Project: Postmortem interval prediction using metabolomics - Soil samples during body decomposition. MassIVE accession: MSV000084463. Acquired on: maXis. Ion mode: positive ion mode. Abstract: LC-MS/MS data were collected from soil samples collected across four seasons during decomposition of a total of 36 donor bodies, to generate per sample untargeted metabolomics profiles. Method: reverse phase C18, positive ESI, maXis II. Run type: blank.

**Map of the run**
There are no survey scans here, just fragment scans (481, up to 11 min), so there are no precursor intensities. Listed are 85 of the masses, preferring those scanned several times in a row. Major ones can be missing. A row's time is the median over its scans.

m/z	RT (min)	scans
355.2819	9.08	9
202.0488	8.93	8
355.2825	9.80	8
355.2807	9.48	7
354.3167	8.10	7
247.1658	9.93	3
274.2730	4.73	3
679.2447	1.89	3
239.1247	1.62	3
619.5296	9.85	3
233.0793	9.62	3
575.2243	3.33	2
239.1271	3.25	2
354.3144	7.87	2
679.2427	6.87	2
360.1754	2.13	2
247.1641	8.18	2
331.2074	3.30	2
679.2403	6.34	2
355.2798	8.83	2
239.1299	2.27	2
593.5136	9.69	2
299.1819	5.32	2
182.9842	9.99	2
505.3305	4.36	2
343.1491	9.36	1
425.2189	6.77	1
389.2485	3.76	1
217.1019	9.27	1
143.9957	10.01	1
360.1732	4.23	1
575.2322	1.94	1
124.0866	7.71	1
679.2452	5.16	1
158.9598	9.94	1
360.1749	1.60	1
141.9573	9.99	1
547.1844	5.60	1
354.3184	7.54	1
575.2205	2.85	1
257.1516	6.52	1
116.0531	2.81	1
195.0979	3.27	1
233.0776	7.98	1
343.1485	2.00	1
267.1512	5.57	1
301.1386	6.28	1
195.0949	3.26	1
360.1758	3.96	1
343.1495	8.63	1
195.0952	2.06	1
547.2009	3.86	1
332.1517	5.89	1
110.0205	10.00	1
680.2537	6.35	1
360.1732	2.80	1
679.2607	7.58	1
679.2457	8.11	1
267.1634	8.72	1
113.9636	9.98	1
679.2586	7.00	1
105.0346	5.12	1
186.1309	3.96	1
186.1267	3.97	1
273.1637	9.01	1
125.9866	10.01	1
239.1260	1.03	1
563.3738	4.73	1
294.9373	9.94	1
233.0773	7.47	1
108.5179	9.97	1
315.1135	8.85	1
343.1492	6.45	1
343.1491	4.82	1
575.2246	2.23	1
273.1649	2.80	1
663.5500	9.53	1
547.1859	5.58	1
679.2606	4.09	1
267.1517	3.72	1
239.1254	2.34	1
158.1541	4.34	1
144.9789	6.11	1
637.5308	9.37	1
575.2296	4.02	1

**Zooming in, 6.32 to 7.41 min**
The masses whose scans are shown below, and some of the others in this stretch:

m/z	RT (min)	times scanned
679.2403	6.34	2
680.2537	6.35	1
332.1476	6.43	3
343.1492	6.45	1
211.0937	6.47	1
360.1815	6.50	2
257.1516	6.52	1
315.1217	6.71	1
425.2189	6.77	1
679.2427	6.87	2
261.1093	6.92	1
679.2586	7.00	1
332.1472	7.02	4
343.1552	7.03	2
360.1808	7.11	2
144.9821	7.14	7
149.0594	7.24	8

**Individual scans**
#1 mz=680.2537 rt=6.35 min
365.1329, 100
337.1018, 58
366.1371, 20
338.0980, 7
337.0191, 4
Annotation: Formula candidates: C32H42NO15+, score 0.33.

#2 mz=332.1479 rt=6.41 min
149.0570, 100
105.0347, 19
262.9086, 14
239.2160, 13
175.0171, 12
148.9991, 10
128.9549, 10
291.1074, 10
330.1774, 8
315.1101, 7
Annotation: Ion formula C18H22NO5+; adduct and structure open. A better scan would help confirm this. Much of the strong signal is not assigned to this ion.

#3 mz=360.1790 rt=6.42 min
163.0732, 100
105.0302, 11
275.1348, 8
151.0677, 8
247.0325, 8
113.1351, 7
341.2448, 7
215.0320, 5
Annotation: Tentative composition C20H26NO5+. A better scan would help confirm this. Much of the strong signal is not assigned to this ion.

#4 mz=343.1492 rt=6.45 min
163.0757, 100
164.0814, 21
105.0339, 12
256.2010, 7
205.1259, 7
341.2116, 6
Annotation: Tentatively Di(propylene glycol) dibenzoate, CC(COCC(C)OC(=O)c1ccccc1)OC(=O)c1ccccc1 (C20H22O5, [M+H]+). Class: Benzene and substituted derivatives.
Peak formulas, by exact mass: 163.0757 = C10H11O2+ loss of C10H12O3; 105.0339 = C7H5O+
Candidates for C20H22O5 [M+H]+, with the chance of each: Di(propylene glycol) dibenzoate, CC(COCC(C)OC(=O)c1ccccc1)OC(=O)c1ccccc1 (60%); 2-(2-benzoyloxypropoxy)propyl benzoate, CC(COC(=O)c1ccccc1)OCC(C)OC(=O)c1ccccc1 (11%); 3-(3-benzoyloxypropoxy)propyl benzoate, O=C(OCCCOCCCOC(=O)c1ccccc1)c1ccccc1 (10%); 2-(1-benzoyloxypropan-2-yloxy)propyl benzoate, CC(COC(=O)c1ccccc1)OC(C)COC(=O)c1ccccc1 (9%); none of these (10%)

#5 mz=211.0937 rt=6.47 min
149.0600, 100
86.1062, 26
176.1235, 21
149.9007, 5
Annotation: [M+H]+ of C11H14O4, probably 2-(2-Hydroxyethoxy)ethyl benzoate, O=C(OCCOCCO)c1ccccc1. Class: Benzene and substituted derivatives. A better scan would help confirm this.
Peak formulas, by exact mass: 149.0600 = C9H9O2+ loss of C2H6O2
Candidates for C11H14O4 [M+H]+, with the chance of each: 2-(2-Hydroxyethoxy)ethyl benzoate, O=C(OCCOCCO)c1ccccc1 (76%); none of these (24%)

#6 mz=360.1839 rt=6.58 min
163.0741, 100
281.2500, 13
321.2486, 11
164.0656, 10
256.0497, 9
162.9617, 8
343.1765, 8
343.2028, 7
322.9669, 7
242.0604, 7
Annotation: Tentatively Di(propylene glycol) dibenzoate, CC(COCC(C)OC(=O)c1ccccc1)OC(=O)c1ccccc1 or a related isomer (C20H22O5, [M+NH4]+). A better scan would help confirm this.
Peak formulas, by exact mass: 163.0741 = C10H11O2+ loss of C10H15NO3
Candidates for C20H22O5 [M+NH4]+, with the chance of each: Di(propylene glycol) dibenzoate, CC(COCC(C)OC(=O)c1ccccc1)OC(=O)c1ccccc1 (26%); 2-(2-benzoyloxypropoxy)propyl benzoate, CC(COC(=O)c1ccccc1)OCC(C)OC(=O)c1ccccc1 (9%); 2-(1-benzoyloxypropan-2-yloxy)propyl benzoate, CC(COC(=O)c1ccccc1)OC(C)COC(=O)c1ccccc1 (8%); 3-(3-benzoyloxypropoxy)propyl benzoate, O=C(OCCCOCCCOC(=O)c1ccccc1)c1ccccc1 (6%); none of these (51%)

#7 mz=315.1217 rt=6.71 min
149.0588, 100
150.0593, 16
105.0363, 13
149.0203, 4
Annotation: [M+H]+ of C18H18O5, probably Diethylene glycol dibenzoate, O=C(OCCOCCOC(=O)c1ccccc1)c1ccccc1. A better scan would help confirm this.
Peak formulas, by exact mass: 149.0588 = C9H9O2+ loss of C9H10O3
Candidates for C18H18O5 [M+H]+, with the chance of each: Diethylene glycol dibenzoate, O=C(OCCOCCOC(=O)c1ccccc1)c1ccccc1 (87%); none of these (13%)

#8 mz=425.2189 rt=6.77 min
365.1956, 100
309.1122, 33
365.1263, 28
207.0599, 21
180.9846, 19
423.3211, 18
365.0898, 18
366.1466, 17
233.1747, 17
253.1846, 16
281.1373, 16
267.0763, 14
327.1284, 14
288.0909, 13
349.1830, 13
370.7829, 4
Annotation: Tentative composition C23H29N4O4+. The call may need more than this one scan.
Peak formulas, by exact mass: 366.1466 = C20H20N3O4+ loss of C3H9N; 365.1956 = C21H25N4O2+ loss of C2H4O2; 267.0763 = C15H11N2O3+ loss of C8H18N2O
Candidates for C23H28N4O4 [M+H]+, with the chance of each: CC(C)CC(NC(=O)c1cc2c(cn1)[nH]c1ccccc12)C(=O)NC(C(=O)O)C(C)C (14%); CCC(C)C(NC(=O)c1cc2c(cn1)[nH]c1ccccc12)C(=O)NC(C(=O)O)C(C)C (12%); none of these (74%)

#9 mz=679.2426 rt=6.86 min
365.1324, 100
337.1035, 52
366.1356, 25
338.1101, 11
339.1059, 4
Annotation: Unassigned.

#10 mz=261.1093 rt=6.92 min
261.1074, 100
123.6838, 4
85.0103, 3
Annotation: Ion formula C13H18NaO4+; adduct and structure open. This ion alone may not settle the call.

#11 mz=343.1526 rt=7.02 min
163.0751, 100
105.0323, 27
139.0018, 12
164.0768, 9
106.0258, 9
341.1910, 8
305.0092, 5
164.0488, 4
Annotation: Tentatively Di(propylene glycol) dibenzoate, CC(COCC(C)OC(=O)c1ccccc1)OC(=O)c1ccccc1 (C20H22O5, [M+H]+). Class: Benzene and substituted derivatives.
Peak formulas, by exact mass: 163.0751 = C10H11O2+ loss of C10H12O3; 105.0323 = C7H5O+
Candidates for C20H22O5 [M+H]+, with the chance of each: Di(propylene glycol) dibenzoate, CC(COCC(C)OC(=O)c1ccccc1)OC(=O)c1ccccc1 (60%); 2-(2-benzoyloxypropoxy)propyl benzoate, CC(COC(=O)c1ccccc1)OCC(C)OC(=O)c1ccccc1 (11%); 3-(3-benzoyloxypropoxy)propyl benzoate, O=C(OCCCOCCCOC(=O)c1ccccc1)c1ccccc1 (10%); 2-(1-benzoyloxypropan-2-yloxy)propyl benzoate, CC(COC(=O)c1ccccc1)OC(C)COC(=O)c1ccccc1 (9%); none of these (10%)

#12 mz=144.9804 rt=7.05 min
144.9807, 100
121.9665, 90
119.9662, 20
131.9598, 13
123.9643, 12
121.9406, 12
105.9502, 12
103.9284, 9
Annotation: Tentative composition C2H7ClO3P+. A better scan would help confirm this. Much of the strong signal is not assigned to this ion.

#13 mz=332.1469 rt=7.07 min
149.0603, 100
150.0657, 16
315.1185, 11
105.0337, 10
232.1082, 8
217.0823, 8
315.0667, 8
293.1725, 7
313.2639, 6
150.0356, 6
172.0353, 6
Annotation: Diethylene glycol dibenzoate, O=C(OCCOCCOC(=O)c1ccccc1)c1ccccc1; C18H18O5, [M+NH4]+. No standard was run. Class: Benzene and substituted derivatives.
Peak formulas, by exact mass: 149.0603 = C9H9O2+ loss of C9H13NO3; 105.0337 = C7H5O+ benzoyl
Candidates for C18H18O5 [M+NH4]+, with the chance of each: Diethylene glycol dibenzoate, O=C(OCCOCCOC(=O)c1ccccc1)c1ccccc1 (94%); none of these (6%)

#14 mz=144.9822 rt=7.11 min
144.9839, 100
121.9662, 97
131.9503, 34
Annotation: Ion formula C5H2N2NaS+; adduct and structure open. A better scan would help confirm this. Much of the strong signal is not assigned to this ion.

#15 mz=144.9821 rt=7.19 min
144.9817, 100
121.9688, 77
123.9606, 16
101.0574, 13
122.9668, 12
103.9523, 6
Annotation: Ion formula C5H2N2NaS+; adduct and structure open. A better scan would help confirm this.

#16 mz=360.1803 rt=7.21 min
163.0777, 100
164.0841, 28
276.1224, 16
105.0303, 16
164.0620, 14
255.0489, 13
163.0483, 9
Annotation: Tentative composition C20H26NO5+. A better scan would help confirm this. Much of the strong signal is not assigned to this ion.

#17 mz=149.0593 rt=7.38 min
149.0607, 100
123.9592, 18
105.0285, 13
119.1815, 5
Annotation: Ion formula C9H9O2+; adduct and structure open. A better scan would help confirm this.

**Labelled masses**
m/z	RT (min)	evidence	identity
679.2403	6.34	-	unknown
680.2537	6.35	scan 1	unknown
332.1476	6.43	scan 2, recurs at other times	probably C18H22NO5+ (the spectrum may be mixed) (perhaps background, or a peak's tail)
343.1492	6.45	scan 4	tentatively Di(propylene glycol) dibenzoate, C20H22O5 [M+H]+, usually a lab contaminant
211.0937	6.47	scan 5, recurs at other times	likely 2-(2-Hydroxyethoxy)ethyl benzoate, C11H14O4 [M+H]+, usually a lab contaminant (perhaps background, or a peak's tail)
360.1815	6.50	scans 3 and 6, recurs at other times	tentatively Di(propylene glycol) dibenzoate or an isomer, C20H22O5 [M+NH4]+, usually a lab contaminant (perhaps background, or a peak's tail)
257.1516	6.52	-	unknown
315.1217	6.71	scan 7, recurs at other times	likely Diethylene glycol dibenzoate, C18H18O5 [M+H]+, usually a lab contaminant (perhaps background, or a peak's tail)
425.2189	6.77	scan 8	tentatively C23H29N4O4+
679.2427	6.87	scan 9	unknown
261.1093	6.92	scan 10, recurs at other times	probably C13H18NaO4+ (perhaps background, or a peak's tail)
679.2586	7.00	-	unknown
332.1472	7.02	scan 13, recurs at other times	Diethylene glycol dibenzoate, C18H18O5 [M+NH4]+, usually a lab contaminant (perhaps background, or a peak's tail)
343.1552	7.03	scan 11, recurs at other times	tentatively Di(propylene glycol) dibenzoate, C20H22O5 [M+H]+, usually a lab contaminant (perhaps background, or a peak's tail)
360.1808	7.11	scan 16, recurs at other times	tentatively C20H26NO5+ (the spectrum may be mixed) (perhaps background, or a peak's tail)
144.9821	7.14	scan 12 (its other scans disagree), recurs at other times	tentatively C2H7ClO3P+ (the spectrum may be mixed) (perhaps background, or a peak's tail)
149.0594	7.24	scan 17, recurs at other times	probably C9H9O2+ (perhaps background, or a peak's tail)